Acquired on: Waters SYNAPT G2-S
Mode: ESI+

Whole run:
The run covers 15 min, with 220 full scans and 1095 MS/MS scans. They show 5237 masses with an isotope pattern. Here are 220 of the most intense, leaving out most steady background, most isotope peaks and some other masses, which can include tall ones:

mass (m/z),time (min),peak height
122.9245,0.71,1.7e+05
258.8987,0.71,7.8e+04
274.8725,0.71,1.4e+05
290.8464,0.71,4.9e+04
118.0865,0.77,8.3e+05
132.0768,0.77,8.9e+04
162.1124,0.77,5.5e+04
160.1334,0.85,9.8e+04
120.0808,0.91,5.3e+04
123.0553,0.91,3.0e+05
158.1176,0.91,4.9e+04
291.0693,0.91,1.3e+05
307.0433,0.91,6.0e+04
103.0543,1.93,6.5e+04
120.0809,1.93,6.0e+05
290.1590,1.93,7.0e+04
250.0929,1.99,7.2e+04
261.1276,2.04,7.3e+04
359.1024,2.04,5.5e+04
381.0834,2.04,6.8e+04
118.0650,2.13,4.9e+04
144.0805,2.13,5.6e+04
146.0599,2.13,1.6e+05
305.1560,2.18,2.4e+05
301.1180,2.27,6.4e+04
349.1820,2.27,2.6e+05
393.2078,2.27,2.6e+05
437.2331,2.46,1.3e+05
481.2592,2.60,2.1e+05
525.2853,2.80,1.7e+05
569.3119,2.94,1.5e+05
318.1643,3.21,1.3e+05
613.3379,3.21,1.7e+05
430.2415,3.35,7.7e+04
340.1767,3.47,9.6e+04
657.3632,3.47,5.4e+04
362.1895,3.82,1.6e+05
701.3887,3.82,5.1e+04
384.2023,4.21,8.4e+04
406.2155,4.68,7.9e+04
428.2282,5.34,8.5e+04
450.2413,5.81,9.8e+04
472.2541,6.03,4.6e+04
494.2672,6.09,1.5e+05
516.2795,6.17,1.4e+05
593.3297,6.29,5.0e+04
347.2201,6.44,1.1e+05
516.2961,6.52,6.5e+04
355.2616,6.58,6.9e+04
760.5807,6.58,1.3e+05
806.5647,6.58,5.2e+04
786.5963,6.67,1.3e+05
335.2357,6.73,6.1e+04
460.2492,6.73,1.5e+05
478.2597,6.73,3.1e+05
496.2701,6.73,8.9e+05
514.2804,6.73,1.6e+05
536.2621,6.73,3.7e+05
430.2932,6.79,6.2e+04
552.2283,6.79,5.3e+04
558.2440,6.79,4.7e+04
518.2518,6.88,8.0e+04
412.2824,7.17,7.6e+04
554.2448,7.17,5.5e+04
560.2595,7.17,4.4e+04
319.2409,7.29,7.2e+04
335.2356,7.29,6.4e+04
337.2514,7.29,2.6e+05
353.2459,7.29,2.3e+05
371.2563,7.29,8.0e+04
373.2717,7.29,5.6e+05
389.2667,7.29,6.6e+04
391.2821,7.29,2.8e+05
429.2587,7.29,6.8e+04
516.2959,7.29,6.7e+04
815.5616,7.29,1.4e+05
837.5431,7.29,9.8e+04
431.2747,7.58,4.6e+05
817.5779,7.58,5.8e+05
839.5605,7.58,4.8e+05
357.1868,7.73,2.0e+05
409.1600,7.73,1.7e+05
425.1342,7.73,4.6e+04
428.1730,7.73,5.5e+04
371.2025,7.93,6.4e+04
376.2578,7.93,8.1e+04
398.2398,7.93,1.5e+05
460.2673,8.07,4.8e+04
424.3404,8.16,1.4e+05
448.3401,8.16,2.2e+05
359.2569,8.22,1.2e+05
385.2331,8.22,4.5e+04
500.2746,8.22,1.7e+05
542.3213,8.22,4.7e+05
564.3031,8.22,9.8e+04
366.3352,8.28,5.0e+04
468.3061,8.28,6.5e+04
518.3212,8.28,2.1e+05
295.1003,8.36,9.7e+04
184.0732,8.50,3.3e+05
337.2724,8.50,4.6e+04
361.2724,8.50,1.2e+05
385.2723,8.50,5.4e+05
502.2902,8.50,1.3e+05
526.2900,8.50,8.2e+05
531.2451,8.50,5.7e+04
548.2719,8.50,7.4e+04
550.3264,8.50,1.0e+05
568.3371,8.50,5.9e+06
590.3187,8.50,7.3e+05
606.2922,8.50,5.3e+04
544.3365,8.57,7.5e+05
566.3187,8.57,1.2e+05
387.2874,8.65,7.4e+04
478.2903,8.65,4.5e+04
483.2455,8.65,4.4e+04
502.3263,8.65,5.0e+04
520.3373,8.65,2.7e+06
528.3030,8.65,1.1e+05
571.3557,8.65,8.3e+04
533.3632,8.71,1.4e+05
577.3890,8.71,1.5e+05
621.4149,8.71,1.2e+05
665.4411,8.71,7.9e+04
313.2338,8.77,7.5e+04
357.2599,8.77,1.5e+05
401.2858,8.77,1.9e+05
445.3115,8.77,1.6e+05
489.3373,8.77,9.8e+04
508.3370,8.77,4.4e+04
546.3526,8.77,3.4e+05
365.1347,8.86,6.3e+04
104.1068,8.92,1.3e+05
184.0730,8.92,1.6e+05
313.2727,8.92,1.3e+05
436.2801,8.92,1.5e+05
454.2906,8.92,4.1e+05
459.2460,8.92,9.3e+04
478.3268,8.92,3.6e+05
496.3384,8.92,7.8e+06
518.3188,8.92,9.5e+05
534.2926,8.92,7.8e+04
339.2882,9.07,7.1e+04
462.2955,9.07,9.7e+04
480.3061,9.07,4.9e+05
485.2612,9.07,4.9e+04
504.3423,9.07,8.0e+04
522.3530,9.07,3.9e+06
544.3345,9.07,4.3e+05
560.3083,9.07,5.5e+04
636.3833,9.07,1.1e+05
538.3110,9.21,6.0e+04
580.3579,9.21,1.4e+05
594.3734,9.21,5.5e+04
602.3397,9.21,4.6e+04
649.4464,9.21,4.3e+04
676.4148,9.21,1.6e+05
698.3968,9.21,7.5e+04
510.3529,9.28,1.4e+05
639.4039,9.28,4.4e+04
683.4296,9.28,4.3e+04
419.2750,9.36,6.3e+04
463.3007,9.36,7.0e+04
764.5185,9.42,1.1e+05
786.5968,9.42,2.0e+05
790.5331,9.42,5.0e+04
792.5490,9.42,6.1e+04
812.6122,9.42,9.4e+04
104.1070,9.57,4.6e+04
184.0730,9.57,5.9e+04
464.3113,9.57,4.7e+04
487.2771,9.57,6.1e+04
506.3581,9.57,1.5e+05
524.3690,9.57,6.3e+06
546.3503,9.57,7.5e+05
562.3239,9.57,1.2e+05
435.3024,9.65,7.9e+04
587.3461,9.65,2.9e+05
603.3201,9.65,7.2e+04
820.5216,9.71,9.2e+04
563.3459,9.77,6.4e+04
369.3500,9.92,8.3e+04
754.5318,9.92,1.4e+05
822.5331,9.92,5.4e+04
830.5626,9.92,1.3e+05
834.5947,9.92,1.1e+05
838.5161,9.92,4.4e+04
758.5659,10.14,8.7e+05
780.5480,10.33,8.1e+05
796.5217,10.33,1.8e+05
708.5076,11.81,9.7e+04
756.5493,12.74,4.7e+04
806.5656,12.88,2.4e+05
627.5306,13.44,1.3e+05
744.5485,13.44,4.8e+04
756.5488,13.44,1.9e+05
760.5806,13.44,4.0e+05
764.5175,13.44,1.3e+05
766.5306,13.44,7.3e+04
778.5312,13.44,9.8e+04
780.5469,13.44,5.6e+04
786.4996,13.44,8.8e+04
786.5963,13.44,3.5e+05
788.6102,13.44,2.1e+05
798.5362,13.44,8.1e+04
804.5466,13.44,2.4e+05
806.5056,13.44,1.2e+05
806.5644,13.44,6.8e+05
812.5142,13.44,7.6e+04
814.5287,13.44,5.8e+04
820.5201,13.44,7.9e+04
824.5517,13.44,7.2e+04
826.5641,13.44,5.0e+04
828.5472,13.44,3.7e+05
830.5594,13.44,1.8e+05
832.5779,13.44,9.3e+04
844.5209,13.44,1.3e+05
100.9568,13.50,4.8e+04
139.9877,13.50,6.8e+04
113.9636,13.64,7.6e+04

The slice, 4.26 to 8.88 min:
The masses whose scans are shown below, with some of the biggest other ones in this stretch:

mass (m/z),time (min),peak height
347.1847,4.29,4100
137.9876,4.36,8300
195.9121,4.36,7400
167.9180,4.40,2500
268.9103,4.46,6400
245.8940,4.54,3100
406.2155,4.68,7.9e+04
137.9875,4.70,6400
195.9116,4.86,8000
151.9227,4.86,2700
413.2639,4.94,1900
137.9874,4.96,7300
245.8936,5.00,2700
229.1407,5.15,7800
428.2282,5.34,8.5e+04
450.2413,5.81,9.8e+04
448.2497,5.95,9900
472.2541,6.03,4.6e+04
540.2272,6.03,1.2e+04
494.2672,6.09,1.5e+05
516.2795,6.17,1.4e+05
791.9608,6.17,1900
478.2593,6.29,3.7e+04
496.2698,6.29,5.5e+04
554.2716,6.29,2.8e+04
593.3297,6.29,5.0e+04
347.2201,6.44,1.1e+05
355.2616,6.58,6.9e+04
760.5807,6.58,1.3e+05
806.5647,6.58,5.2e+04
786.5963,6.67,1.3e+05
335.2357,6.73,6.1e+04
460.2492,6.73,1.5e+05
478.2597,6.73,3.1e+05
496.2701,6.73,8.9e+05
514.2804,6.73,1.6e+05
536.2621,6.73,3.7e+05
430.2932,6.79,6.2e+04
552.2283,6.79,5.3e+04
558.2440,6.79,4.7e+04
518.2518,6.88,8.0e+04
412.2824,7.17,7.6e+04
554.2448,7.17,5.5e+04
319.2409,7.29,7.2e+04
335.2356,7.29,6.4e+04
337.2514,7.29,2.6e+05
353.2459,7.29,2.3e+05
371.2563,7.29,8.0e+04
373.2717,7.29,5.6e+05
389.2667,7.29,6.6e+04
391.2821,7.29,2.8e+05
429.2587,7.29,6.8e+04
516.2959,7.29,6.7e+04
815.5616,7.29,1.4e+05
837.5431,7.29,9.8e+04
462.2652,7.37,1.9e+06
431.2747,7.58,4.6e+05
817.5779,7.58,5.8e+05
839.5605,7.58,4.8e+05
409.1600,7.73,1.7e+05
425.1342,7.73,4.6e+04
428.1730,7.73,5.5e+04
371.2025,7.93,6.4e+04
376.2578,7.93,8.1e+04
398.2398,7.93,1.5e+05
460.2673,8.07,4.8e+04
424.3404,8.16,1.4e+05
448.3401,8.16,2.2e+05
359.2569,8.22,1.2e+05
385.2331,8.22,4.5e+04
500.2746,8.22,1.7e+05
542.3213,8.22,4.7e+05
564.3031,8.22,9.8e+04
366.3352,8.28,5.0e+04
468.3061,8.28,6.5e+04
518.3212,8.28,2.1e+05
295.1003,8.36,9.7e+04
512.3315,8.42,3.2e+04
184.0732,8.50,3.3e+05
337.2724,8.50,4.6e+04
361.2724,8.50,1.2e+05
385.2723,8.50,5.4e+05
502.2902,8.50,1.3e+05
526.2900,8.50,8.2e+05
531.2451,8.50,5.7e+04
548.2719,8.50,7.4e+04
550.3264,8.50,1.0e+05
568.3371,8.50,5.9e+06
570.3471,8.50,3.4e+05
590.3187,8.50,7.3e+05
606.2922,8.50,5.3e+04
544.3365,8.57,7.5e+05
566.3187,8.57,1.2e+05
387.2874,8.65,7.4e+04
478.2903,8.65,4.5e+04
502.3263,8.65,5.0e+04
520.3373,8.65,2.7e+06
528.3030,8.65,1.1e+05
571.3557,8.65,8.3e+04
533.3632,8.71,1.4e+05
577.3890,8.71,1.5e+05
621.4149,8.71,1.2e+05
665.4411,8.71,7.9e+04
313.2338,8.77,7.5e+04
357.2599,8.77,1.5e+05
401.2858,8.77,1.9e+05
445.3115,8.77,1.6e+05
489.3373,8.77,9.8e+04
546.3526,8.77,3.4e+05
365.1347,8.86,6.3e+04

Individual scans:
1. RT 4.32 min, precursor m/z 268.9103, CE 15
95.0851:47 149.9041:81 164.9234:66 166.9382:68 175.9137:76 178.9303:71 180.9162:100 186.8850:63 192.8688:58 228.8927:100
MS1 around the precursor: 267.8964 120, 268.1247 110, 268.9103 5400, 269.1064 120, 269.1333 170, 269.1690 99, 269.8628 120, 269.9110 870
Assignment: Unassigned.

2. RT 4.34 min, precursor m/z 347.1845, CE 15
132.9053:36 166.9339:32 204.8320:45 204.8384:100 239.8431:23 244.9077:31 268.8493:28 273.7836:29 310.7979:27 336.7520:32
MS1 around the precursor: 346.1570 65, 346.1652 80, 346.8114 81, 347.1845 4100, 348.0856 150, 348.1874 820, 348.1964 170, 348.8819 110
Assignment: Ion formula C20H27O5+; adduct and structure open. This scan alone may not settle the call. Some main peaks are unassigned, so the spectrum may be mixed.

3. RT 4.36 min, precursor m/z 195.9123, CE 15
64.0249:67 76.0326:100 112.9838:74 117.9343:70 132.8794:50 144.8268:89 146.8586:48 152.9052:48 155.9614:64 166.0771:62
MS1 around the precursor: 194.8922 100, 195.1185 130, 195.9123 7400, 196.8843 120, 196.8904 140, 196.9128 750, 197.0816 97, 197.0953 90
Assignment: Likely inorganic or metal-containing ion. This scan alone may not settle the call.

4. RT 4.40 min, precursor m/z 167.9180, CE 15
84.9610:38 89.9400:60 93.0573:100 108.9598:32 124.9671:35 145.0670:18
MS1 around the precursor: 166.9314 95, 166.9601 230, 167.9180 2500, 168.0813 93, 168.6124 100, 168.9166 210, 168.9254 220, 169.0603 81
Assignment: Likely inorganic or metal-containing ion. This scan alone may not settle the call.

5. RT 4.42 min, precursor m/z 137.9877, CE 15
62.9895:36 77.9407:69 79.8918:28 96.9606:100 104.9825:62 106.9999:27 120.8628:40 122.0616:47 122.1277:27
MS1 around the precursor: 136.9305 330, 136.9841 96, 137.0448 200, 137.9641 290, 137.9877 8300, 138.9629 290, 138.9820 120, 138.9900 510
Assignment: Likely inorganic or metal-containing ion. This scan alone may not settle the call.

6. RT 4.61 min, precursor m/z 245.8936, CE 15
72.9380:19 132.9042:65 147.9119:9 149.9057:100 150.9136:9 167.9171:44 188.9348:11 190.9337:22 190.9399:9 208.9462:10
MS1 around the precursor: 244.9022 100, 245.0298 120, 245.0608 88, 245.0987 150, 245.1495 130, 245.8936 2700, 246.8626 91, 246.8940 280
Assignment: Likely inorganic or metal-containing ion.

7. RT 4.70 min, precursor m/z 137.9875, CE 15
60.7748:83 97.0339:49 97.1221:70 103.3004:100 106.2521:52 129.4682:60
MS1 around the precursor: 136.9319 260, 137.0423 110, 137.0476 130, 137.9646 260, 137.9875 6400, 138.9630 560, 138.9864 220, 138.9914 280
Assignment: Likely inorganic or metal-containing ion. This scan alone may not settle the call.

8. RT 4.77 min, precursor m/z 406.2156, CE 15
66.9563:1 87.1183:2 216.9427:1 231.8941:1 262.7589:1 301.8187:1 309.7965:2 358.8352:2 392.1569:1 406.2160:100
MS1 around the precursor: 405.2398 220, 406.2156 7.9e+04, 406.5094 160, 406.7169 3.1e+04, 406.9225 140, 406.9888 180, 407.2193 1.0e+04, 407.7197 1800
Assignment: Likely multiply charged ion. This ion alone may not settle the call.

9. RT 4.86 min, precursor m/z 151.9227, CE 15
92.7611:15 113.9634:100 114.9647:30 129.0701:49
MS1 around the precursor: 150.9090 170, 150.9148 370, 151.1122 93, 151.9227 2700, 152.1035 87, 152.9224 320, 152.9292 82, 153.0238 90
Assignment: Likely inorganic or metal-containing ion. This scan alone may not settle the call.

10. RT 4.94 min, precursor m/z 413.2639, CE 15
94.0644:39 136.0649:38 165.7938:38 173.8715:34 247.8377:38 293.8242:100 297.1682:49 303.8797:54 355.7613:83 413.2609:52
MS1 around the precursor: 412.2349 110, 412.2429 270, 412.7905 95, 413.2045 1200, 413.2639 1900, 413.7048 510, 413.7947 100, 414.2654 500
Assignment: No confident match or formula. The spectrum may be mixed.

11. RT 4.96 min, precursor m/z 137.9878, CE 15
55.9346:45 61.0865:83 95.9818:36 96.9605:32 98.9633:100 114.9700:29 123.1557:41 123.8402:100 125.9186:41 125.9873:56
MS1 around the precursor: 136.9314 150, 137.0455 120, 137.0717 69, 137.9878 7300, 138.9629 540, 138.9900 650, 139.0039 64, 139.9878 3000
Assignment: Likely inorganic or metal-containing ion. This scan alone may not settle the call.

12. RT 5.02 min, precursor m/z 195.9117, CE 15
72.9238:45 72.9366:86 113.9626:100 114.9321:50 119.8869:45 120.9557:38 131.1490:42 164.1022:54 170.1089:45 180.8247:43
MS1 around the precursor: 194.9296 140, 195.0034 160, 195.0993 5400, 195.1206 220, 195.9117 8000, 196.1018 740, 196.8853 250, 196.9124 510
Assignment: Likely inorganic or metal-containing ion. This scan alone may not settle the call.

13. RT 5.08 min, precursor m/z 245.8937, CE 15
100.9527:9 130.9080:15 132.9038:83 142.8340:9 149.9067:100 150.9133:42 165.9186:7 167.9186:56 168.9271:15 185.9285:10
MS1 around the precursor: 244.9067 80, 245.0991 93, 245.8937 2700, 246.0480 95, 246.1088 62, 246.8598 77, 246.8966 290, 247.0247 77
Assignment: Likely inorganic or metal-containing ion.

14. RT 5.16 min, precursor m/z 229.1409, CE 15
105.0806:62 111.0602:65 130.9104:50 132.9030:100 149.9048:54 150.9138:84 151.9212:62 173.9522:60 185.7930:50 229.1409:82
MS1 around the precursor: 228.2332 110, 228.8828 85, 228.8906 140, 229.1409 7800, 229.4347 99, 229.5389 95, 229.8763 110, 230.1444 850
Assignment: No confident match or formula.

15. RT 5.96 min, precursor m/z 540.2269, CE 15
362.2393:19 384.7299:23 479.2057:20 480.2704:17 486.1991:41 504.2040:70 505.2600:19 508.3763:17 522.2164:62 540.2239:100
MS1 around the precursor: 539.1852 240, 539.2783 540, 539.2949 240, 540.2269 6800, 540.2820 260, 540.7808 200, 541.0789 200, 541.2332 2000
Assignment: Losses from the precursor: 3 H2O to 486.1991.

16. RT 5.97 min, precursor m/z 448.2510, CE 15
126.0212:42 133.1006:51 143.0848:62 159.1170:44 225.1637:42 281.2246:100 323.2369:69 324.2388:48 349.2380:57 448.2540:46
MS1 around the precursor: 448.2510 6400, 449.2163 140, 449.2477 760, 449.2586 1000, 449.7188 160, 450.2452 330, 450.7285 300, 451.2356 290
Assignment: Best ion formula, uncertain: C25H38NO4S+. This ion alone may not settle the call.
Fragment ions:
- 448.2540 = precursor
- 349.2380 = C21H33O4+ loss of C4H5NS
- 323.2369 = C23H31O+
- 225.1637 = C17H21+
- 159.1170 = C12H15+
- 143.0848 = C11H11+
- 133.1006 = C10H13+
- 126.0212 = C2H8NO3S+

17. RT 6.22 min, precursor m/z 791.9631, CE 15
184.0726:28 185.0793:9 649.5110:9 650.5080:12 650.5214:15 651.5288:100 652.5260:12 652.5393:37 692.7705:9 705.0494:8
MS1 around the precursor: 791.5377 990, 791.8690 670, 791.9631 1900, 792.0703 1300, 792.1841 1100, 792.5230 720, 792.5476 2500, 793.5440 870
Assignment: Unknown. The spectrum may be mixed.

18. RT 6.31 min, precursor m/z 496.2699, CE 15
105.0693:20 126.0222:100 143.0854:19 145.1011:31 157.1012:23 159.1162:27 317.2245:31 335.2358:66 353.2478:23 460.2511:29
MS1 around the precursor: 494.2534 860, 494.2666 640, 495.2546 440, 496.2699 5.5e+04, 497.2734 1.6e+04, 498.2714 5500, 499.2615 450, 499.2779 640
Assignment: Ion C26H42NO6S+, likely [M+H]+ of C26H41NO6S; structure open. Class: Steroids and steroid derivatives.
Fragment ions:
- 460.2511 = C26H38NO4S+ loss of 2 H2O
- 353.2478 = C24H33O2+
- 335.2358 = C24H31O+
- 159.1162 = C12H15+
- 157.1012 = C12H13+
- 145.1011 = C11H13+
- 143.0854 = C11H11+
- 126.0222 = C2H8NO3S+
- 105.0693 = C8H9+

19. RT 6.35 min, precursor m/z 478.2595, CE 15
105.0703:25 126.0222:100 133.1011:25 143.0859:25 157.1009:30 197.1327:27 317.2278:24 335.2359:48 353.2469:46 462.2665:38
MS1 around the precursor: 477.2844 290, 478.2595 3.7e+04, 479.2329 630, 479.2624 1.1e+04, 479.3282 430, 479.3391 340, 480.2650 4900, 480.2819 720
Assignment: Elutes with scan 18, and together they fit one molecule, C26H41NO6S, as [M+H]+ there and [M+H-H2O]+ here. The ion is then C26H40NO5S+.
Fragment ions:
- 353.2469 = C24H33O2+
- 335.2359 = C24H31O+
- 197.1327 = C15H17+
- 157.1009 = C12H13+
- 143.0859 = C11H11+
- 133.1011 = C10H13+
- 126.0222 = C2H8NO3S+
- 105.0703 = C8H9+

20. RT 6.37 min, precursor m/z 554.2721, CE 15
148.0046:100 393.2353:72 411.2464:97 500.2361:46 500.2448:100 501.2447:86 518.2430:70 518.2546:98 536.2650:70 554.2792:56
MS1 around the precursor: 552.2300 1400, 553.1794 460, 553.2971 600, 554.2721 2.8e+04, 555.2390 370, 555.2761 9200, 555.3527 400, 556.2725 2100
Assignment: Losses from the precursor: H2O to 536.2650, 2 H2O to 518.2546.

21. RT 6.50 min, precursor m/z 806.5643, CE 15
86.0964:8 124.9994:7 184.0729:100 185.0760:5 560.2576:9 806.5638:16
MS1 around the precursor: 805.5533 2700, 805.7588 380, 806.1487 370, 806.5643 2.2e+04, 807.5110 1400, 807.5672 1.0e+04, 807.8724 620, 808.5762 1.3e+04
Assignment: PC 38:6, C46H80NO8P, [M+H]+; phosphatidylcholine by its class-specific fragments.
Fragment ions:
- 806.5638 = precursor
- 184.0729 = C5H15NO4P+
- 124.9994 = C2H6O4P+
- 86.0964 = C5H12N+

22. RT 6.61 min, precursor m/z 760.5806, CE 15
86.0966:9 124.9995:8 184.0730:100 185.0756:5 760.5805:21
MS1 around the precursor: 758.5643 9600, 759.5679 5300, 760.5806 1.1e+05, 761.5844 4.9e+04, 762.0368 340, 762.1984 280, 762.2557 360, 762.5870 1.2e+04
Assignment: Level 3: PC 34:1 | C42H82NO8P | [M+H]+. Only the total of carbons and double bonds is known.
Fragment ions:
- 760.5805 = precursor
- 184.0730 = C5H15NO4P+
- 124.9995 = C2H6O4P+
- 86.0966 = C5H12N+

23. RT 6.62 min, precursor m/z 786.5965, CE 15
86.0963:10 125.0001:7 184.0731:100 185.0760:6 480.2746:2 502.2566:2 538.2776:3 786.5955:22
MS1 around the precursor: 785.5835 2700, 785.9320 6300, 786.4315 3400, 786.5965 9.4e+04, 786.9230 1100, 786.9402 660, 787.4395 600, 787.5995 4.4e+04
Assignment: PC 36:2, C44H84NO8P, [M+H]+; phosphatidylcholine by its class-specific fragments.
Fragment ions:
- 786.5955 = precursor
- 184.0731 = C5H15NO4P+
- 125.0001 = C2H6O4P+
- 86.0963 = C5H12N+

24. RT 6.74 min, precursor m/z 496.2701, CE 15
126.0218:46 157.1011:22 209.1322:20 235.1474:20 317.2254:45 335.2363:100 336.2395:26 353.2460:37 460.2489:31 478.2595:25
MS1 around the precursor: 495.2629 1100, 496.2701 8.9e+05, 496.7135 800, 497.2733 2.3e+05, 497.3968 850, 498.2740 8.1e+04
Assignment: Ion formula C26H42NO6S+; adduct and structure open.
Fragment ions:
- 353.2460 = C24H33O2+
- 335.2363 = C24H31O+
- 317.2254 = C24H29+
- 235.1474 = C18H19+
- 209.1322 = C16H17+
- 157.1011 = C12H13+
- 126.0218 = C2H8NO3S+

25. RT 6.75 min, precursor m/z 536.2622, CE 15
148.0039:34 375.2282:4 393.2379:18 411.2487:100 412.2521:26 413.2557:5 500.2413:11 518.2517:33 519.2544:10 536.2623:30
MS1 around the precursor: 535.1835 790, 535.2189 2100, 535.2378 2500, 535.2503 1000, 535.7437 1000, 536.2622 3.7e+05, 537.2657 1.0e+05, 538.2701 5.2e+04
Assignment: C26H43NO7S, [M+Na]+, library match (level 2). SMILES CC(CCC(=O)NCCS(=O)(=O)O)C1CCC2C3C(O)CC4CC(=O)CCC4(C)C3CC(O)C12C.
Fragment ions:
- 536.2623 = precursor
- 411.2487 = C24H36NaO4+
- 148.0039 = C2H7NNaO3S+

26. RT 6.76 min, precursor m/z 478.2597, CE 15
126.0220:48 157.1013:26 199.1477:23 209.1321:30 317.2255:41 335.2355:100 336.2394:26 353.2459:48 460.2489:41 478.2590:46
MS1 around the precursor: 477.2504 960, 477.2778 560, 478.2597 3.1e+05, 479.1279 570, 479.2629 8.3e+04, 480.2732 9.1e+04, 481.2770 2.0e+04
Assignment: Elutes with scan 24, and the two masses fit one molecule, C26H41NO6S, as [M+H]+ there and [M+H-H2O]+ here. So this ion is probably C26H40NO5S+.
Fragment ions:
- 478.2590 = precursor
- 353.2459 = C24H33O2+
- 335.2355 = C24H31O+
- 317.2255 = C24H29+
- 209.1321 = C16H17+
- 199.1477 = C15H19+
- 157.1013 = C12H13+
- 126.0220 = C2H8NO3S+

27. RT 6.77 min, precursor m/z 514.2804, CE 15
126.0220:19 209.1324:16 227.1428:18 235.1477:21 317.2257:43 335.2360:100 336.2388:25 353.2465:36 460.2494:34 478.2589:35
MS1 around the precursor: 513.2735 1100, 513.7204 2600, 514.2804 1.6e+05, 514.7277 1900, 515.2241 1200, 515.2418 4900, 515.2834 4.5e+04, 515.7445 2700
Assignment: Comes out with scan 25, and together they fit one molecule, C26H43NO7S, as [M+Na]+ there and [M+H]+ here. Going by this scan only: Tentatively 7-oxo-taurodeoxycholate, CC(CCC(=O)NCCS(=O)(=O)O)C1CCC2C3C(=O)CC4CC(O)CCC4(C)C3CC(O)C12C (C26H43NO7S, [M+H]+). Class: Steroids and steroid derivatives.
Fragment ions:
- 353.2465 = C24H33O2+
- 335.2360 = C24H31O+
- 317.2257 = C24H29+
- 235.1477 = C18H19+
- 227.1428 = C16H19O+
- 209.1324 = C16H17+
- 126.0220 = C2H8NO3S+
Candidates for C26H43NO7S [M+H]+, with the chance of each:
- 0.69 7-oxo-taurodeoxycholate, CC(CCC(=O)NCCS(=O)(=O)O)C1CCC2C3C(=O)CC4CC(O)CCC4(C)C3CC(O)C12C
- 0.31 other

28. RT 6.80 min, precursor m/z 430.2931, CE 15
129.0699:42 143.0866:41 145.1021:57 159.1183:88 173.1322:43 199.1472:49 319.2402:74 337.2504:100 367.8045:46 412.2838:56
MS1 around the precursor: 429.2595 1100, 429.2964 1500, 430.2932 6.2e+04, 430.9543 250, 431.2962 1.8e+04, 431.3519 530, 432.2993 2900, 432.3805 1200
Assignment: Best ion formula, uncertain: C26H40NO4+. The call may need more than this one scan.

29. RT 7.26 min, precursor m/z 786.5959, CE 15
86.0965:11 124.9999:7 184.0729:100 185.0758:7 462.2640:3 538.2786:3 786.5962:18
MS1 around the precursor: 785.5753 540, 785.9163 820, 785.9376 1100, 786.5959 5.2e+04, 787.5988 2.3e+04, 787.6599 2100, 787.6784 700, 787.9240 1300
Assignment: Level 3: PC 36:2 | C44H84NO8P | [M+H]+.
Fragment ions:
- 786.5962 = precursor
- 184.0729 = C5H15NO4P+
- 124.9999 = C2H6O4P+
- 86.0965 = C5H12N+

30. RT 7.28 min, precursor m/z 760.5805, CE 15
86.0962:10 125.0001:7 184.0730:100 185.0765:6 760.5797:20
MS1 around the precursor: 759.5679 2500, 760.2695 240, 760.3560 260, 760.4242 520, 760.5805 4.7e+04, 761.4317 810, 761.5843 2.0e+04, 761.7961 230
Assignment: Fragments are those of a phosphatidylcholine. Mass fits PC 34:1, C42H82NO8P, as [M+H]+.
Fragment ions:
- 760.5797 = precursor
- 184.0730 = C5H15NO4P+
- 125.0001 = C2H6O4P+
- 86.0962 = C5H12N+

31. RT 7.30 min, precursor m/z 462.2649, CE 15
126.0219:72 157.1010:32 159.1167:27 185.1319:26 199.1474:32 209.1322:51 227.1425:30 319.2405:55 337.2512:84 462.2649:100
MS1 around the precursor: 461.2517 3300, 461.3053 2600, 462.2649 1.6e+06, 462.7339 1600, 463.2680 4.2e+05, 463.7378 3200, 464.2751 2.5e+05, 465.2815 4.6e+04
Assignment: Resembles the [M+H-2H2O]+ spectrum of Taurodeoxycholic acid (CC(CCC(=O)NCCS(=O)(=O)O)C1CCC2C3CCC4CC(O)CCC4(C)C3CC(O)C12C, m/z 464.2829); the precursor differs by -H2. Ion formula C26H40NO4S+. The formula is firmer than the structure.
Fragment ions:
- 462.2649 = precursor
- 337.2512 = C24H33O+
- 319.2405 = C24H31+
- 227.1425 = C16H19O+
- 209.1322 = C16H17+
- 199.1474 = C15H19+
- 185.1319 = C14H17+
- 159.1167 = C12H15+
- 157.1010 = C12H13+
- 126.0219 = C2H8NO3S+

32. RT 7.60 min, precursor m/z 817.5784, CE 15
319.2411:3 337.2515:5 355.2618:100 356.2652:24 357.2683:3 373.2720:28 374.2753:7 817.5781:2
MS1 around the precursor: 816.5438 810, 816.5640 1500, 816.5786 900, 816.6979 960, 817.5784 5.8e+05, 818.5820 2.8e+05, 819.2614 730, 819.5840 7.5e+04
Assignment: Ion formula C48H81O10+; adduct and structure open. Class: Steroids and steroid derivatives.
Fragment ions:
- 817.5781 = precursor
- 373.2720 = C24H37O3+
- 355.2618 = C24H35O2+
- 337.2515 = C24H33O+

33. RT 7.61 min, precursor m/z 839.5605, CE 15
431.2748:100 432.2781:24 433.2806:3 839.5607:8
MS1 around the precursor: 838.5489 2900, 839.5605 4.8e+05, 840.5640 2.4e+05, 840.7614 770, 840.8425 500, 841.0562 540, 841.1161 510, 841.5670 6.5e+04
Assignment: Ion formula C48H80NaO10+; adduct and structure open. Class: Steroids and steroid derivatives.

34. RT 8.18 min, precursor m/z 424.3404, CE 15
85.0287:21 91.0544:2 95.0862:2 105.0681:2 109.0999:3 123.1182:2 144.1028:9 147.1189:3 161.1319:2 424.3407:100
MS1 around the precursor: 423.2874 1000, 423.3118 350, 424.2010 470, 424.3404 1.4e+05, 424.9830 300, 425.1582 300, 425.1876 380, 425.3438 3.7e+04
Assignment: Fragments are those of a acylcarnitine. Mass fits CAR 18:2, C25H45NO4, as [M+H]+.
Fragment ions:
- 424.3407 = precursor
- 161.1319 = C12H17+
- 144.1028 = C7H14NO2+
- 95.0862 = C7H11+
- 91.0544 = C7H7+
- 85.0287 = C4H5O2+

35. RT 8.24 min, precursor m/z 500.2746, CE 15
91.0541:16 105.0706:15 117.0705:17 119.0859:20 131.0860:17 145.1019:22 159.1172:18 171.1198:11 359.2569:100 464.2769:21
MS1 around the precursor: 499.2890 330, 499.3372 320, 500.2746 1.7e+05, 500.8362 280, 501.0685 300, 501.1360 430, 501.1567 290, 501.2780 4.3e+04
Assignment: Level 3: LPE 20:5 | C25H42NO7P | [M+H]+. Double-bond position and branching are not determined.
Fragment ions:
- 359.2569 = C23H35O3+
- 159.1172 = C12H15+
- 145.1019 = C11H13+
- 131.0860 = C10H11+
- 119.0859 = C9H11+
- 117.0705 = C9H9+
- 105.0706 = C8H9+
- 91.0541 = C7H7+

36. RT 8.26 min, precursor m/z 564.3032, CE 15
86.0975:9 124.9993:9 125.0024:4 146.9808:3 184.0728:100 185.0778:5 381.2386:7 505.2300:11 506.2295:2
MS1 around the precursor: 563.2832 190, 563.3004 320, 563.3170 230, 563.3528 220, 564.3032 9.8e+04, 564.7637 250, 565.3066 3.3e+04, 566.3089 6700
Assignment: Ion formula C28H48NNaO7P+; adduct and structure open. Class: Glycerophospholipids.
Fragment ions:
- 505.2300 = C25H39NaO7P+ loss of C3H9N

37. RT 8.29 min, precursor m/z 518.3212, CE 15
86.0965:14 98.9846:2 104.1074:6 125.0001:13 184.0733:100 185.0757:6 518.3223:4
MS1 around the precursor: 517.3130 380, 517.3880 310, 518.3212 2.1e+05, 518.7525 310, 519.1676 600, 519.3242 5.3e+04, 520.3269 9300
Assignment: Fragments are those of a lysophosphatidylcholine. Mass fits LPC 18:3, C26H48NO7P, as [M+H]+.
Fragment ions:
- 518.3223 = precursor
- 184.0733 = C5H15NO4P+
- 125.0001 = C2H6O4P+
- 104.1074 = C5H14NO+
- 86.0965 = C5H12N+

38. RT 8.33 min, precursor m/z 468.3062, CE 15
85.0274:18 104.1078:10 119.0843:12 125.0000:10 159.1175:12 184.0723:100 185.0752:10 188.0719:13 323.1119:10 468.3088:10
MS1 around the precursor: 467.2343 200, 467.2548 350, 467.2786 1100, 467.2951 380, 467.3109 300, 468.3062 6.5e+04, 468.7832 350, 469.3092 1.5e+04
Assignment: [M+H]+ of LPC 14:0, C22H46NO7P (rule-based lipid annotation).
Fragment ions:
- 468.3088 = precursor
- 184.0723 = C5H15NO4P+
- 159.1175 = C12H15+
- 125.0000 = C2H6O4P+
- 104.1078 = C5H14NO+
- 85.0274 = C4H5O2+

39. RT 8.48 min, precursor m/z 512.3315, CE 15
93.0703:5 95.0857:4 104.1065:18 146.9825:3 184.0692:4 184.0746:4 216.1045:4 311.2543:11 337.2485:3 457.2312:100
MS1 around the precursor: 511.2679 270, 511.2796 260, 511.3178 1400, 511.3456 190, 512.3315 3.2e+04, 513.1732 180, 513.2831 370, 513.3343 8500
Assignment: Best ion formula, uncertain: C24H51NO8P+. The call may need more than this one scan. Some main peaks are unassigned, so the spectrum may be mixed.

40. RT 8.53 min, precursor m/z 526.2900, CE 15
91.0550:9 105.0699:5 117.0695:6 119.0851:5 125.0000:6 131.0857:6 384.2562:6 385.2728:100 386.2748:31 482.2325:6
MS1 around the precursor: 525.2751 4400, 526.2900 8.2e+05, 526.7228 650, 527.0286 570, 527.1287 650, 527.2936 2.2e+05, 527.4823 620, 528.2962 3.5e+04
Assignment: Lipid: LPE 22:6 (C27H44NO7P, [M+H]+). Double-bond position and branching are not determined.
Fragment ions:
- 385.2728 = C25H37O3+
- 131.0857 = C10H11+
- 119.0851 = C9H11+
- 117.0695 = C9H9+
- 105.0699 = C8H9+
- 91.0550 = C7H7+

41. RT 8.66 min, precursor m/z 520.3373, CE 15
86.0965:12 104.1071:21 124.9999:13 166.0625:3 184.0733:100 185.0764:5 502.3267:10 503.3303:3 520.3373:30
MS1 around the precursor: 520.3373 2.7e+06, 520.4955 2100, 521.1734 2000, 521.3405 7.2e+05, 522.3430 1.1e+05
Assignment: Lipid: LPC 18:2 (C26H50NO7P, [M+H]+). Double-bond position and branching are not determined.
Fragment ions:
- 520.3373 = precursor
- 502.3267 = C26H49NO6P+ loss of H2O
- 184.0733 = C5H15NO4P+
- 124.9999 = C2H6O4P+
- 104.1071 = C5H14NO+
- 86.0965 = C5H12N+

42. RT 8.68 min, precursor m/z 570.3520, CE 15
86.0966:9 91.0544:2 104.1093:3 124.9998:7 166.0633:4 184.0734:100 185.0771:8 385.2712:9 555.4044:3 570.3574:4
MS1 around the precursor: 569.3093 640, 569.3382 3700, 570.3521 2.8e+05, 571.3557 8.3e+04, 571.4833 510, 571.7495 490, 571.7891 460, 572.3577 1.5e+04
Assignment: Ion formula C30H53NO7P+; adduct and structure open.
Fragment ions:
- 570.3574 = precursor
- 385.2712 = C18H42O6P+
- 184.0734 = C5H15NO4P+
- 124.9998 = C2H6O4P+
- 86.0966 = C5H12N+

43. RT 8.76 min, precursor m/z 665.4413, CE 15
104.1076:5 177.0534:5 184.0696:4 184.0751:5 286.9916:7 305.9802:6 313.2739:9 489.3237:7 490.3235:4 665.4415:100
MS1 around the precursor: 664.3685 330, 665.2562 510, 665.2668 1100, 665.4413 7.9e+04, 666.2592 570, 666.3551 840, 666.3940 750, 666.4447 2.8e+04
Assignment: No annotation.

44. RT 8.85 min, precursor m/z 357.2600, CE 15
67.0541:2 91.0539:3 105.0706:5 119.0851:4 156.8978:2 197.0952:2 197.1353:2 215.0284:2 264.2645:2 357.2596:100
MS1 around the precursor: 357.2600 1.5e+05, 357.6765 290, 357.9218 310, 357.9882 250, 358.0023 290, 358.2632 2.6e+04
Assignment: Unassigned.

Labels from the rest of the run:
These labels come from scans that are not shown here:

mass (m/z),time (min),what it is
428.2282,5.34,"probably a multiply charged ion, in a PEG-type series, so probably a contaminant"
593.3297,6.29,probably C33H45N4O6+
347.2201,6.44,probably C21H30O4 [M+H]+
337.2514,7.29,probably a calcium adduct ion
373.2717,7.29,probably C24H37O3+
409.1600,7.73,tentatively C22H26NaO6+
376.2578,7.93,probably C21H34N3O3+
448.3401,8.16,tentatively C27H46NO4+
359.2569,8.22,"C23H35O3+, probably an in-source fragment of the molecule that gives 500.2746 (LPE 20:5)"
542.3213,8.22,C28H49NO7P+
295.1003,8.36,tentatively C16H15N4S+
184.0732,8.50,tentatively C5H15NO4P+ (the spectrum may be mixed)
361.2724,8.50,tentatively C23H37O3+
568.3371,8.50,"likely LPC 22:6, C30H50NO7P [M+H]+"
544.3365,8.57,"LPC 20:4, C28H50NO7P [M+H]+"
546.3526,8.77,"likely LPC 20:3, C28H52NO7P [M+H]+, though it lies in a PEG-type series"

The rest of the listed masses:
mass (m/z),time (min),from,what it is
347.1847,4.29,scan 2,probably C20H27O5+ (the spectrum may be mixed)
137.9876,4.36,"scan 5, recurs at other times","probably an inorganic or metal-containing ion (perhaps background, or a peak's tail)"
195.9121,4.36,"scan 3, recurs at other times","probably an inorganic or metal-containing ion (perhaps background, or a peak's tail)"
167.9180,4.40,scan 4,probably an inorganic or metal-containing ion
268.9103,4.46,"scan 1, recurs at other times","not assigned (perhaps background, or a peak's tail)"
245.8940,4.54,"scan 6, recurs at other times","probably an inorganic or metal-containing ion (perhaps background, or a peak's tail)"
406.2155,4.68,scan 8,"probably a multiply charged ion, in a PEG-type series, so probably a contaminant"
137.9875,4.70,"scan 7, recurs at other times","probably an inorganic or metal-containing ion (perhaps background, or a peak's tail)"
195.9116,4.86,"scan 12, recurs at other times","probably an inorganic or metal-containing ion (perhaps background, or a peak's tail)"
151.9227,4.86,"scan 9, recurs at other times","probably an inorganic or metal-containing ion (perhaps background, or a peak's tail)"
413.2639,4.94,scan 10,not assigned
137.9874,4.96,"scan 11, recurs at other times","probably an inorganic or metal-containing ion (perhaps background, or a peak's tail)"
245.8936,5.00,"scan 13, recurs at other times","probably an inorganic or metal-containing ion (perhaps background, or a peak's tail)"
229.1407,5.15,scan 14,not assigned
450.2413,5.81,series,"probably a PEG-type polymer or detergent, in a series 44.026 Da apart in neutral mass"
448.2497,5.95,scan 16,tentatively C25H38NO4S+
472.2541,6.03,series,"probably a PEG-type polymer or detergent, in a series 44.026 Da apart in neutral mass"
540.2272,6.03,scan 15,not assigned
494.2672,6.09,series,"probably a PEG-type polymer or detergent, in a series 44.026 Da apart in neutral mass"
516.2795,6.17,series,"probably a PEG-type polymer or detergent, in a series 44.026 Da apart in neutral mass"
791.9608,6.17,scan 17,not assigned
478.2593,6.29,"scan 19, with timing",probably [M+H-H2O]+ of the molecule that gives 496.2698 (C26H41NO6S)
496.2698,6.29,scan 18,probably C26H41NO6S [M+H]+
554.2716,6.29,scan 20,not assigned
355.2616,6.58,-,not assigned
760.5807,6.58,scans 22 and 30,"PC 34:1, C42H82NO8P [M+H]+"
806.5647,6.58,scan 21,"PC 38:6, C46H80NO8P [M+H]+"
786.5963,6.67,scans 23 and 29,"PC 36:2, C44H84NO8P [M+H]+"
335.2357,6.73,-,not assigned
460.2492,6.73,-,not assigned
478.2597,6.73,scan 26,C26H40NO5S+
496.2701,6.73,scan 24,C26H42NO6S+
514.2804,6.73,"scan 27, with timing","tentatively 7-oxo-taurodeoxycholate, C26H43NO7S [M+H]+, though it may just be [M+H]+ of the molecule that gives 536.2621 (C26H43NO7S)"
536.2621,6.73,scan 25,"putatively CC(CCC(=O)NCCS(=O)(=O)O)C1CCC2C3C(O)CC4CC(=O)CCC4(C)C3CC(O)C12C, C26H43NO7S [M+Na]+"
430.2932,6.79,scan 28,tentatively C26H40NO4+
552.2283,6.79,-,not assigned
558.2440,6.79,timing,probably [M+2Na-H]+ of the molecule that gives 536.2621 (C26H43NO7S)
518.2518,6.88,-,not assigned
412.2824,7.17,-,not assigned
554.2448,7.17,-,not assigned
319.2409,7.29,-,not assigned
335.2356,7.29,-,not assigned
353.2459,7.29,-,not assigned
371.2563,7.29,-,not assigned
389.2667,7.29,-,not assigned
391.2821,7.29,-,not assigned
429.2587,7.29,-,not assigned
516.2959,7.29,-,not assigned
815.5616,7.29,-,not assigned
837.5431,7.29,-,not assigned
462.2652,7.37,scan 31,C26H40NO4S+
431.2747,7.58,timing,probably an in-source fragment of the molecule that gives 839.5605 (C48H80NaO10+)
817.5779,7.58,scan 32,C48H81O10+
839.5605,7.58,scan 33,C48H80NaO10+
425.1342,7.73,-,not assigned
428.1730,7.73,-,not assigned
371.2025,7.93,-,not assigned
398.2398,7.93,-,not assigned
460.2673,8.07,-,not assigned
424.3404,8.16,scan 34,"CAR 18:2, C25H45NO4 [M+H]+"
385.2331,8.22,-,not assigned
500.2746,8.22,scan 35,"LPE 20:5, C25H42NO7P [M+H]+"
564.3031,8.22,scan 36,C28H48NNaO7P+
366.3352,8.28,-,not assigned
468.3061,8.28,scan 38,"LPC 14:0, C22H46NO7P [M+H]+"
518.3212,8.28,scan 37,"LPC 18:3, C26H48NO7P [M+H]+"
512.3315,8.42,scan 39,tentatively C24H51NO8P+ (the spectrum may be mixed)
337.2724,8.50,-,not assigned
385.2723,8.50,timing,probably an in-source fragment of the molecule that gives 526.2900 (LPE 22:6)
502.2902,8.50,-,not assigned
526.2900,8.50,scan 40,"LPE 22:6, C27H44NO7P [M+H]+"
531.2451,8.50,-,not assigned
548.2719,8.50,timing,probably [M+Na]+ of the molecule that gives 526.2900 (LPE 22:6)
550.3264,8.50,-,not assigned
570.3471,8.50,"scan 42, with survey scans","probably an isotope peak of 568.3371, and not the ion that its scan alone suggests"
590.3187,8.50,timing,probably [M+Na]+ of the molecule that gives 568.3371 (likely LPC 22:6)
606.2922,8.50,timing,probably [M+K]+ of the molecule that gives 568.3371 (likely LPC 22:6)
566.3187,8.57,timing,probably [M+Na]+ of the molecule that gives 544.3365 (LPC 20:4)
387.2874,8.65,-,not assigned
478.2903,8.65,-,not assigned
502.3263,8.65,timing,probably [M+H-H2O]+ of the molecule that gives 520.3373 (LPC 18:2)
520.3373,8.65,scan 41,"LPC 18:2, C26H50NO7P [M+H]+"
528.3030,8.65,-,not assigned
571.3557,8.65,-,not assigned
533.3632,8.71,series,"probably a PEG-type polymer or detergent, in a series 44.026 Da apart in neutral mass"
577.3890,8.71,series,"probably a PEG-type polymer or detergent, in a series 44.026 Da apart in neutral mass"
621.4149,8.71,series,"probably a PEG-type polymer or detergent, in a series 44.026 Da apart in neutral mass"
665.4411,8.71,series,"probably a PEG-type polymer or detergent, in a series 44.026 Da apart in neutral mass"
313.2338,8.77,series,"probably a PEG-type polymer or detergent, in a series 44.026 Da apart in neutral mass"
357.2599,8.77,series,"probably a PEG-type polymer or detergent, in a series 44.026 Da apart in neutral mass"
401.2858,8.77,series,"probably a PEG-type polymer or detergent, in a series 44.026 Da apart in neutral mass"
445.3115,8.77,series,"probably a PEG-type polymer or detergent, in a series 44.026 Da apart in neutral mass"
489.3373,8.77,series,"probably a PEG-type polymer or detergent, in a series 44.026 Da apart in neutral mass"
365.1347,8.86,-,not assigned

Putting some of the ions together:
- At 6.29 min, 2 masses probably come from one molecule, C26H41NO6S: 496.2698 [M+H]+ and 478.2593 [M+H-H2O]+.
- At 6.73 min, 2 masses probably come from one molecule, putatively CC(CCC(=O)NCCS(=O)(=O)O)C1CCC2C3C(O)CC4CC(=O)CCC4(C)C3CC(O)C12C (C26H43NO7S): 536.2621 [M+Na]+ and 558.2440 [M+2Na-H]+.
- At 8.22 min, 2 masses probably come from one molecule, LPE 20:5 (C25H42NO7P): 500.2746 [M+H]+ and 359.2569 fragment.
- At 8.50 min, 3 masses probably come from one molecule, LPE 22:6 (C27H44NO7P): 526.2900 [M+H]+, 548.2719 [M+Na]+ and 385.2723 fragment.
- At 8.50 min, 3 masses probably come from one molecule, likely LPC 22:6 (C30H50NO7P): 568.3371 [M+H]+, 590.3187 [M+Na]+ and 606.2922 [M+K]+.
- At 8.57 min, 2 masses probably come from one molecule, LPC 20:4 (C28H50NO7P): 544.3365 [M+H]+ and 566.3187 [M+Na]+.
- At 8.65 min, 2 masses probably come from one molecule, LPC 18:2 (C26H50NO7P): 520.3373 [M+H]+ and 502.3263 [M+H-H2O]+.